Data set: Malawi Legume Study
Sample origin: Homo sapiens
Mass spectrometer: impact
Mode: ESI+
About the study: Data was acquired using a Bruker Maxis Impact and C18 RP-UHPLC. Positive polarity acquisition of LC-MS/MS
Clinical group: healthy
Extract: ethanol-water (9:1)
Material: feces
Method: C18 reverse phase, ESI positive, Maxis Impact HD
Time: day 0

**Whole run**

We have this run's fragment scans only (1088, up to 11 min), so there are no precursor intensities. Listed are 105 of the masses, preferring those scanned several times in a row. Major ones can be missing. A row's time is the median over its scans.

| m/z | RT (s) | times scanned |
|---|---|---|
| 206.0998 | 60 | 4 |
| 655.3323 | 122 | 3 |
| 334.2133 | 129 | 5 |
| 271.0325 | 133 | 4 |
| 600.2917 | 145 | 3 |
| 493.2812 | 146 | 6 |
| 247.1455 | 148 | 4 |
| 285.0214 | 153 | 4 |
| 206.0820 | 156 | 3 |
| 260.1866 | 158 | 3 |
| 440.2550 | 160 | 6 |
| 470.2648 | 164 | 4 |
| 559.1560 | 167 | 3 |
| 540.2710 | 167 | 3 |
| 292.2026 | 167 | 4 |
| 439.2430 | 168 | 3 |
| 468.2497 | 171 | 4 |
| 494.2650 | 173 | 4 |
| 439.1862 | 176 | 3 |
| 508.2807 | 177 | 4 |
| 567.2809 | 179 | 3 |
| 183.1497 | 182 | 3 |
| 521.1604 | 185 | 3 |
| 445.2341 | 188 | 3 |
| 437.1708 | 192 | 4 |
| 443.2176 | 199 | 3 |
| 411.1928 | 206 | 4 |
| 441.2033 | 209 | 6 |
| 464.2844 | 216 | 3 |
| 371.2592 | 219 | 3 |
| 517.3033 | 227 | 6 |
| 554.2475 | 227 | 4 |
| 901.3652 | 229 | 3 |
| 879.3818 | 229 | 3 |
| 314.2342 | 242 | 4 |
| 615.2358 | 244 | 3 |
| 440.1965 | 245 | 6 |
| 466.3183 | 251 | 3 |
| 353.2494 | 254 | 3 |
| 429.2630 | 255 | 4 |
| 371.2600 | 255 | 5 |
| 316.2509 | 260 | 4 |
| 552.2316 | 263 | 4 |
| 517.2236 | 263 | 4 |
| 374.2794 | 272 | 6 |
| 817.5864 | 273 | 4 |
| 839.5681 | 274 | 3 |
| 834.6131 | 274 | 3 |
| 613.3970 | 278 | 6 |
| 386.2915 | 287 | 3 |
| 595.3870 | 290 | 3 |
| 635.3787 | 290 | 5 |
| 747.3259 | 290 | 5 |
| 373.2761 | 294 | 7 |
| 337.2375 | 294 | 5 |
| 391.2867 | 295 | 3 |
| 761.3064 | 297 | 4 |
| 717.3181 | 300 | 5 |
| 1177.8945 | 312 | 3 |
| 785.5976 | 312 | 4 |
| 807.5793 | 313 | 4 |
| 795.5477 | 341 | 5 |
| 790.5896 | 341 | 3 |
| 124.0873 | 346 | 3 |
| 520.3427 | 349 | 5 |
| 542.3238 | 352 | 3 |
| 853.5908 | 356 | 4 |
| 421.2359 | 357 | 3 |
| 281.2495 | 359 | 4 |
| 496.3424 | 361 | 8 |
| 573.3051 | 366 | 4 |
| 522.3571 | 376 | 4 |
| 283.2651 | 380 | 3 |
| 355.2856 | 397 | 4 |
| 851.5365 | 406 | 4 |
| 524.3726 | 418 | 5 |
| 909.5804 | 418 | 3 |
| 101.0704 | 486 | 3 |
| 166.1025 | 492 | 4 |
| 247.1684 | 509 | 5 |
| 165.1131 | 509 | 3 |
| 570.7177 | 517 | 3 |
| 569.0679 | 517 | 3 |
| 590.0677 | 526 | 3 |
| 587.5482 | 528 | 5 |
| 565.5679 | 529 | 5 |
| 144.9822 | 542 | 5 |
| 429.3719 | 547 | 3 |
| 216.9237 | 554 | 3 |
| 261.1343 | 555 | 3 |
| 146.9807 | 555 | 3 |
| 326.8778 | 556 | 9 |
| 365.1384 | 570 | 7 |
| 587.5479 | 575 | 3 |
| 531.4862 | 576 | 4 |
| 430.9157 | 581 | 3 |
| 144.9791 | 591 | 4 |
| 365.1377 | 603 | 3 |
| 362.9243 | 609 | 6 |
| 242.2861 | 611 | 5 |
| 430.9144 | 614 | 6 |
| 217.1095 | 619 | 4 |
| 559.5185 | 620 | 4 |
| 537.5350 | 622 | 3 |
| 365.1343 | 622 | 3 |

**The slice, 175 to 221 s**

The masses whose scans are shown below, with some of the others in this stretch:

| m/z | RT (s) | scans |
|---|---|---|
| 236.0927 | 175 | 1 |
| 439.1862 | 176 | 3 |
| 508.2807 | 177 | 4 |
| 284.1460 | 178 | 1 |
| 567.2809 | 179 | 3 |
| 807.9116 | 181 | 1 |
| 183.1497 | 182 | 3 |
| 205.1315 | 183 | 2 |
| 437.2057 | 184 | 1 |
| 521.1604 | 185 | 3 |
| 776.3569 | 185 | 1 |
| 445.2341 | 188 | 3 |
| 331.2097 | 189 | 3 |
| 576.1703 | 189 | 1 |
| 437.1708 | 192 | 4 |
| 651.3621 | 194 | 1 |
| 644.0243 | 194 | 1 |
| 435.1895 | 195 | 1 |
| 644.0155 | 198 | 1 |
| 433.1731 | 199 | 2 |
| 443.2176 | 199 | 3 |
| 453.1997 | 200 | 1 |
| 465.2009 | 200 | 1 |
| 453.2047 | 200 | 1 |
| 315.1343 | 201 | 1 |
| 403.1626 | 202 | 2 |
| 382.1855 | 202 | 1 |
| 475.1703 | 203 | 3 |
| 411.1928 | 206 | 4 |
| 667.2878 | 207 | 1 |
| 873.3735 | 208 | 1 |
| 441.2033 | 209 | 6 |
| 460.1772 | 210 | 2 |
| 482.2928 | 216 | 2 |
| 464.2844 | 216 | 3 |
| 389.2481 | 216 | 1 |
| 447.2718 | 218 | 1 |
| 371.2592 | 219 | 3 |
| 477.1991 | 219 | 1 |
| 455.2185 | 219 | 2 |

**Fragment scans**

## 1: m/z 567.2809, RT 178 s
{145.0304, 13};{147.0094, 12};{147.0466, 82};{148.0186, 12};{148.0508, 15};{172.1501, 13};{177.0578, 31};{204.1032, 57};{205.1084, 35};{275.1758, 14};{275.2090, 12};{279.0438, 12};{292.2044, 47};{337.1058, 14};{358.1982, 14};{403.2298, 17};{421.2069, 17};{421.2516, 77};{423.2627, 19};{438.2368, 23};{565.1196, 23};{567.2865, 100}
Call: Best ion formula, uncertain: C30H39N4O7+. A better scan would help confirm this. Estimated probability 0.67.
Annotated peaks:
177.0578: C13H7N+•
204.1032: C12H14NO2+
275.1758: C16H23N2O2+
275.2090: C12H27N4O3+
358.1982: C16H28N3O6+
403.2298: C27H31O3+ loss of C3H8N4O4
421.2069: C20H29N4O6+ loss of C10H10O
438.2368: C22H34N2O7+•
567.2865: C30H39N4O7+ precursor

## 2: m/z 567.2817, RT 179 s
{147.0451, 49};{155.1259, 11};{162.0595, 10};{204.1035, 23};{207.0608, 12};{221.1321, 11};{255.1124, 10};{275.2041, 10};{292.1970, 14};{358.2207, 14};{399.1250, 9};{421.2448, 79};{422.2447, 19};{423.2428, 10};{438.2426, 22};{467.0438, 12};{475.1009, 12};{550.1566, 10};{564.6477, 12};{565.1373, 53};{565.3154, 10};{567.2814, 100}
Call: Best ion formula, uncertain: C30H39N4O7+. A better scan would help confirm this. Estimated probability 0.74.
Annotated peaks:
147.0451: C9H7O2+
204.1035: C12H14NO2+
207.0608: C6H11N2O6+
221.1321: C17H17+
255.1124: C15H15N2O2+
358.2207: C16H30N4O5+•
421.2448: C21H33N4O5+ loss of C9H6O2
422.2447: C25H32N3O3+ loss of C5H7NO4
423.2428: C29H31N2O+
567.2814: C30H39N4O7+ precursor

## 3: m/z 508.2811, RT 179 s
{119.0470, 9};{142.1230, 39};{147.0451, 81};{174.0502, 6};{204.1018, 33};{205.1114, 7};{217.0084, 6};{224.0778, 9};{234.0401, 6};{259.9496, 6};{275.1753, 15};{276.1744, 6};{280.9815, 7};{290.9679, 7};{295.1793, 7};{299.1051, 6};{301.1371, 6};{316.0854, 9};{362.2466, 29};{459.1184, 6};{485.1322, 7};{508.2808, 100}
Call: Best ion formula, uncertain: C29H38N3O5+. A better scan would help confirm this. Estimated probability 0.88.
Annotated peaks:
142.1230: C8H16NO+
147.0451: C9H7O2+
204.1018: C12H14NO2+
234.0401: C11H8NO5+
275.1753: C16H23N2O2+
276.1744: C20H22N+
299.1051: C16H15N2O4+
508.2808: C29H38N3O5+ precursor

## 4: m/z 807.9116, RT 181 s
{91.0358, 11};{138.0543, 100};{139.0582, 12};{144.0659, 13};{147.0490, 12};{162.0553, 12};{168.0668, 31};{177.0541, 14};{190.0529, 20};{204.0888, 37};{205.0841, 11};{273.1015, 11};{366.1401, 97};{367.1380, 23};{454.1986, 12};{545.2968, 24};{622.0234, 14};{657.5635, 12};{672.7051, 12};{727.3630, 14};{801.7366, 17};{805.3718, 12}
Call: By mass alone: 168.0668 C8H10NO3+, 144.0659 C6H10NO3+.

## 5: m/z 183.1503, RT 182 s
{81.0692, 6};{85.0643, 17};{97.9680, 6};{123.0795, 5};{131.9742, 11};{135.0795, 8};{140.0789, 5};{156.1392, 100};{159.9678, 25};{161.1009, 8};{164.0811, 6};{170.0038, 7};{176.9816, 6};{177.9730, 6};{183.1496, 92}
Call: Likely formula C10H18N2O ([M+H]+, ion C10H19N2O+). Estimated probability 0.82.
Annotated peaks:
81.0692: C6H9+ loss of C4H10N2O
85.0643: C5H9O+ loss of C5H10N2
156.1392: C9H18NO+ loss of HCN
183.1496: C10H19N2O+ precursor

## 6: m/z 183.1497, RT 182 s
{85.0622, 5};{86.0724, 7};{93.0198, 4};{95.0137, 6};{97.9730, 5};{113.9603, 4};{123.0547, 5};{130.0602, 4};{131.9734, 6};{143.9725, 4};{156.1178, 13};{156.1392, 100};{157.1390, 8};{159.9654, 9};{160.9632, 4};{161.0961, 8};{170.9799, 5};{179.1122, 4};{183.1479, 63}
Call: Mass differences fit HCN to 156.1392. By mass alone: 156.1392 C9H18NO+.

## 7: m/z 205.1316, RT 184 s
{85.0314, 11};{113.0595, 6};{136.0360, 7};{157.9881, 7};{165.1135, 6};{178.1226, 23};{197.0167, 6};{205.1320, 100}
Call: Appears at about the same time as scan 5, and the two masses fit one molecule, C10H18N2O, as [M+H]+ there and [M+Na]+ here. The ion is then C10H18N2NaO+.

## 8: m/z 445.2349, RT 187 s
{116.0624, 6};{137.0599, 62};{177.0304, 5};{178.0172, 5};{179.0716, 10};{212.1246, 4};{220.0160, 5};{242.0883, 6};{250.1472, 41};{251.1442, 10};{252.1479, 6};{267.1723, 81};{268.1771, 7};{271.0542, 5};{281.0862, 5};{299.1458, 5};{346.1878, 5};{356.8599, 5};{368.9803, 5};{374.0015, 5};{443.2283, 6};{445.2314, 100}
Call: Tentatively JBIR-94, COc1cc(CCC(=O)NCCCCNC(=O)CCc2ccc(O)c(OC)c2)ccc1O or a related isomer (C24H32N2O6, [M+H]+). Estimated probability 0.50.
Chance of each structure for C24H32N2O6 [M+H]+:
JBIR-94, COc1cc(CCC(=O)NCCCCNC(=O)CCc2ccc(O)c(OC)c2)ccc1O 40%
something else 60%
Annotated peaks:
137.0599: C8H9O2+
177.0304: C8H5N2O3+
179.0716: C10H11O3+
250.1472: C17H18N2+•
251.1442: C18H19O+ loss of C6H14N2O5
267.1723: C14H23N2O3+ loss of C10H10O3
445.2314: C24H33N2O6+ precursor

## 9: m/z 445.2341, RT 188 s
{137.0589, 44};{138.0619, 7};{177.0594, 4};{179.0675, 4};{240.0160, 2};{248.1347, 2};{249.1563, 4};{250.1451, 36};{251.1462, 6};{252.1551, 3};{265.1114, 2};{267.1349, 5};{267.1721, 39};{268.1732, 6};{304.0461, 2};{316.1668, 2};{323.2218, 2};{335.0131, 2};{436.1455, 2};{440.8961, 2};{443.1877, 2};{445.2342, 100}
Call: Likely formula C24H32N2O6 ([M+H]+, ion C24H33N2O6+). A better scan would help confirm this. Estimated probability 0.73.
Chance of each structure for C24H32N2O6 [M+H]+:
JBIR-94, COc1cc(CCC(=O)NCCCCNC(=O)CCc2ccc(O)c(OC)c2)ccc1O 35%
something else 65%
Annotated peaks:
179.0675: C5H11N2O5+
250.1451: C14H20NO3+ loss of C10H13NO3
267.1349: C13H19N2O4+ loss of C11H14O2
267.1721: C14H23N2O3+ loss of C10H10O3
445.2342: C24H33N2O6+ precursor

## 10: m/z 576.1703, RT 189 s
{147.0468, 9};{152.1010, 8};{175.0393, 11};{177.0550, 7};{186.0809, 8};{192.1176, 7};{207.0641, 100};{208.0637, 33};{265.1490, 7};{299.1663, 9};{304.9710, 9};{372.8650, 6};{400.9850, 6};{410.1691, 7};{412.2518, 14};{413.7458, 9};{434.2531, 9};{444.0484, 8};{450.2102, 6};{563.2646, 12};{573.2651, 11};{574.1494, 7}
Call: No annotation.

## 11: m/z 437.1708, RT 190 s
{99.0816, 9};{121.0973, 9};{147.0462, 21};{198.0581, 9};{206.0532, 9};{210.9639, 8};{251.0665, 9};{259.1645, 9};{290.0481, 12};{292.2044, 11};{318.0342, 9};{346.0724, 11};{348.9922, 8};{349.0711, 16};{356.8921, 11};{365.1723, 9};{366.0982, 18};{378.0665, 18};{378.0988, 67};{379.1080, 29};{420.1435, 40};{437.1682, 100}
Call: Mass differences fit NH3 to 420.1435. By mass alone: 121.0973 C4H13N2O2+, 99.0816 C6H11O+.

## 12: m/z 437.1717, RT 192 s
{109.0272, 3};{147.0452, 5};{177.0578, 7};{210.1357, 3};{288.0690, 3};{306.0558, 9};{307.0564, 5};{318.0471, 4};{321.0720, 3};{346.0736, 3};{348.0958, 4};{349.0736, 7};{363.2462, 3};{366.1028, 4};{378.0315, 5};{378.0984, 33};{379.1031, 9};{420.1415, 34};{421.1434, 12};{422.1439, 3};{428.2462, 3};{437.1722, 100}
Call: Best ion formula, uncertain: C24H25N2O6+. A better scan would help confirm this.

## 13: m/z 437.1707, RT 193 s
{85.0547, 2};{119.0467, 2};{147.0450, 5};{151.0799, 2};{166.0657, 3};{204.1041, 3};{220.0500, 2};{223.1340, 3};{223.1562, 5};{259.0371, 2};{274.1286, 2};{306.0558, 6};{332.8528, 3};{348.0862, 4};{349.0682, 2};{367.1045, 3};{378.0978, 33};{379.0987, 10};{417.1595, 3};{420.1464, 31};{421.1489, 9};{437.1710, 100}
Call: Best ion formula, uncertain: C24H25N2O6+. A better scan would help confirm this. Estimated probability 0.74.
Annotated peaks:
147.0450: C9H7O2+
166.0657: C12H8N+
223.1340: C13H19O3+
348.0862: C20H14NO5+ loss of C4H11NO
378.0978: C21H16NO6+ loss of C3H9N
420.1464: C24H22NO6+ loss of NH3
437.1710: C24H25N2O6+ precursor

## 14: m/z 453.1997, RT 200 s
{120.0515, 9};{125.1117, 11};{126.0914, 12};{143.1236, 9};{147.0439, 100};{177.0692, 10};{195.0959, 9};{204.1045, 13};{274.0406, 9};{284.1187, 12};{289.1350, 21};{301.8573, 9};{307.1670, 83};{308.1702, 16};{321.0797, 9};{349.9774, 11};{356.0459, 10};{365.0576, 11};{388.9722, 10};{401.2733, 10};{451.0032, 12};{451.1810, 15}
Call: No confident match or formula.

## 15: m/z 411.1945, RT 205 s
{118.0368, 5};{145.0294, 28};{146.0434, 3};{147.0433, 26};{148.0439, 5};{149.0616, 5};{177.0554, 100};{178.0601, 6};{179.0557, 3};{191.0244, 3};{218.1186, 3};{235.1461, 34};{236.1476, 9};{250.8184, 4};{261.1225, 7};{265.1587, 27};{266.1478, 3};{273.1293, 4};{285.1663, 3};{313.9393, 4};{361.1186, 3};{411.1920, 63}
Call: [M+H]+ of C23H26N2O5; best candidate, uncertain: COc1cc(C=CC(=O)NCCCCNC(=O)C=Cc2ccc(O)cc2)ccc1O. Estimated probability 0.62. Likely class: Cinnamic acids and derivatives. A better scan would help confirm this.
Chance of each structure for C23H26N2O5 [M+H]+:
COc1cc(C=CC(=O)NCCCCNC(=O)C=Cc2ccc(O)cc2)ccc1O 62%
Coumaroyl feruloylputrescine, COc1cc(C=CC(=O)N(CCCCN)C(=O)C=Cc2ccc(O)cc2)ccc1O 8%
something else 30%
Annotated peaks:
145.0294: C9H5O2+
177.0554: C10H9O3+
261.1225: C14H17N2O3+ loss of C9H10O2
265.1587: C19H21O+ loss of C4H6N2O4
273.1293: C20H17O+ loss of C3H10N2O4
411.1920: C23H27N2O5+ precursor

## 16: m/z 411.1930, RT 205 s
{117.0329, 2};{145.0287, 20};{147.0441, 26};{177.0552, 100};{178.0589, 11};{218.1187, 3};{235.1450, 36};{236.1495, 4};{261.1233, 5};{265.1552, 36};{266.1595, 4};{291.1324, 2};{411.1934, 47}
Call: [M+H]+ of C23H26N2O5, probably COc1cc(C=CC(=O)NCCCCNC(=O)C=Cc2ccc(O)cc2)ccc1O. Estimated probability 0.71. Likely class: Cinnamic acids and derivatives.
Chance of each structure for C23H26N2O5 [M+H]+:
COc1cc(C=CC(=O)NCCCCNC(=O)C=Cc2ccc(O)cc2)ccc1O 71%
Coumaroyl feruloylputrescine, COc1cc(C=CC(=O)N(CCCCN)C(=O)C=Cc2ccc(O)cc2)ccc1O 4%
something else 25%
Annotated peaks:
145.0287: C9H5O2+
147.0441: C9H7O2+ coumaroyl acylium
177.0552: C10H9O3+ feruloyl acylium
235.1450: C13H19N2O2+ (*NCCCCNC(=O)C=Cc1ccc(O)cc1)
261.1233: C14H17N2O3+ loss of C9H10O2
265.1552: C14H21N2O3+ loss of C9H6O2

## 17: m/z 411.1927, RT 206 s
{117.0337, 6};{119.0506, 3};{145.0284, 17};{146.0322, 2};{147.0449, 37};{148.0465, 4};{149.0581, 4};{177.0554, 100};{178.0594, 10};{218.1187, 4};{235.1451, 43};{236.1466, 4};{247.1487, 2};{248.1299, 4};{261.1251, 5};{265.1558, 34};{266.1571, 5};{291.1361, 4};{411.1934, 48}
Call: [M+H]+ of C23H26N2O5, probably COc1cc(C=CC(=O)NCCCCNC(=O)C=Cc2ccc(O)cc2)ccc1O. Estimated probability 0.72. Likely class: Cinnamic acids and derivatives.
Chance of each structure for C23H26N2O5 [M+H]+:
COc1cc(C=CC(=O)NCCCCNC(=O)C=Cc2ccc(O)cc2)ccc1O 72%
Coumaroyl feruloylputrescine, COc1cc(C=CC(=O)N(CCCCN)C(=O)C=Cc2ccc(O)cc2)ccc1O 4%
something else 24%
Annotated peaks:
117.0337: C8H5O+
145.0284: C9H5O2+
147.0449: C9H7O2+ coumaroyl acylium
177.0554: C10H9O3+ feruloyl acylium
235.1451: C13H19N2O2+ (*NCCCCNC(=O)C=Cc1ccc(O)cc1)
261.1251: C14H17N2O3+ loss of C9H10O2
265.1558: C14H21N2O3+ loss of C9H6O2
411.1934: C23H27N2O5+ precursor

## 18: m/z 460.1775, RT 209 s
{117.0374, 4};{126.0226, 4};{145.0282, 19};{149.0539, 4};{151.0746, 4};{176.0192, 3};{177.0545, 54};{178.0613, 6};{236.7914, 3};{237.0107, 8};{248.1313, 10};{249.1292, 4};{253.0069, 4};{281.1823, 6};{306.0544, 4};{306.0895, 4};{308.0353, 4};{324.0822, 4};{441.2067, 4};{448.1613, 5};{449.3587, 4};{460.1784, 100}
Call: Best ion formula, uncertain: C27H26NO6+. Estimated probability 0.83.
Annotated peaks:
145.0282: C9H5O2+
176.0192: C5H6NO6+
177.0545: C10H9O3+
249.1292: C18H17O+
460.1784: C27H26NO6+ precursor

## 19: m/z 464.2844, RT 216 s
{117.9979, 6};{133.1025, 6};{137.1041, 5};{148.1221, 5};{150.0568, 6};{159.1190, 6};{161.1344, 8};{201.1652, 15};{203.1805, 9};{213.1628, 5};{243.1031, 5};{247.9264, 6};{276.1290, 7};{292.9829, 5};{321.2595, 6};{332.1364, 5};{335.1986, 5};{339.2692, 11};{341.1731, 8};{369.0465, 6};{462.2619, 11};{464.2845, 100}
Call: Best ion formula, uncertain: C26H42NO4S+. A better scan would help confirm this.

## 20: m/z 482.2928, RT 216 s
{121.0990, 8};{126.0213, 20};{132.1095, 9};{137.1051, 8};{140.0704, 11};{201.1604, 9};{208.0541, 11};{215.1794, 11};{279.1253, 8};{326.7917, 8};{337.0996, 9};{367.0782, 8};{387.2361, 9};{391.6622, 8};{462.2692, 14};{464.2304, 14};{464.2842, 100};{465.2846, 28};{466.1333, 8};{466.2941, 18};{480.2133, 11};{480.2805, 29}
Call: Candidate ion formulas, none certain: C26H44NO5S+, score 0.32.

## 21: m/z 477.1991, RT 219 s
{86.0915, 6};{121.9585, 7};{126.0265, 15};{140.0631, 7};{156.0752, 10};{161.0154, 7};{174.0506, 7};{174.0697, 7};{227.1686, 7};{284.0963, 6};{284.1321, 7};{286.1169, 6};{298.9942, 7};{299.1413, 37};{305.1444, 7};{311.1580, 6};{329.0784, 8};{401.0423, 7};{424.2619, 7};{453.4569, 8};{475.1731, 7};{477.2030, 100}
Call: Best ion formula, uncertain: C25H30N2NaO6+. Another ion of the same compound would help confirm this.

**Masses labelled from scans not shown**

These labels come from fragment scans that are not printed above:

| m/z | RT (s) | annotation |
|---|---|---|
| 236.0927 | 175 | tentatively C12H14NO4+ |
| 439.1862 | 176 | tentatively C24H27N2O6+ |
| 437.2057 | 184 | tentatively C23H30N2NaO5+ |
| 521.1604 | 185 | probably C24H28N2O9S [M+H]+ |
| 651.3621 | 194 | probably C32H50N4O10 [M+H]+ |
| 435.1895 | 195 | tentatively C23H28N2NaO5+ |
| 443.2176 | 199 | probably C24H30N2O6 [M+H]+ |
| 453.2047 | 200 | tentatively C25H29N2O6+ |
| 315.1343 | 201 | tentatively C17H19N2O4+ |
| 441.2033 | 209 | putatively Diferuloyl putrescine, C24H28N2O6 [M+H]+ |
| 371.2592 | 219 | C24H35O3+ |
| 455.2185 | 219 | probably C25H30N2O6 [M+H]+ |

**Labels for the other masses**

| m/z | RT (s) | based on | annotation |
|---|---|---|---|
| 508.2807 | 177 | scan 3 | tentatively C29H38N3O5+ |
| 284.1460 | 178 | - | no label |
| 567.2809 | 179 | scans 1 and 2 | tentatively C30H39N4O7+ |
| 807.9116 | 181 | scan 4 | no label |
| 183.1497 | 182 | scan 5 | probably C10H18N2O [M+H]+ |
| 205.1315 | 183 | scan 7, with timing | probably [M+Na]+ of the molecule that gives 183.1497 (C10H18N2O) |
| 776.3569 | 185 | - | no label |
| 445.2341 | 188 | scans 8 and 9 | tentatively JBIR-94 or an isomer, C24H32N2O6 [M+H]+ |
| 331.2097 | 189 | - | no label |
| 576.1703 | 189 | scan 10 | no label |
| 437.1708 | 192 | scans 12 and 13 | tentatively C24H25N2O6+ |
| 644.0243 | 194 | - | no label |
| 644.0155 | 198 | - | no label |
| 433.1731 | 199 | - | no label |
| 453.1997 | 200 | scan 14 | no label |
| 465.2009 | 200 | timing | probably [M+Na]+ of the molecule that gives 443.2176 (C24H30N2O6) |
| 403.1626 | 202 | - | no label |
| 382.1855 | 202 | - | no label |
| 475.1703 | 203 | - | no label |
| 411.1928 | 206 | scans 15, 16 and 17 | likely COc1cc(C=CC(=O)NCCCCNC(=O)C=Cc2ccc(O)cc2)ccc1O, C23H26N2O5 [M+H]+ |
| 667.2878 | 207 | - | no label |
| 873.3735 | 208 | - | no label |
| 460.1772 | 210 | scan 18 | tentatively C27H26NO6+ |
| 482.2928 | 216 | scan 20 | no label |
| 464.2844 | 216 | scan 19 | tentatively C26H42NO4S+ |
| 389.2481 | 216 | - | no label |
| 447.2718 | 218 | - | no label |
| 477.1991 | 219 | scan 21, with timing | probably [M+Na]+ of the molecule that gives 455.2185 (C25H30N2O6) |

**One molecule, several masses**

- At 182 s, 2 masses probably come from one molecule, C10H18N2O: 183.1497 [M+H]+ and 205.1315 [M+Na]+.
- At 199 s, 2 masses probably come from one molecule, C24H30N2O6: 443.2176 [M+H]+ and 465.2009 [M+Na]+.
- At 219 s, 2 masses probably come from one molecule, C25H30N2O6: 455.2185 [M+H]+ and 477.1991 [M+Na]+.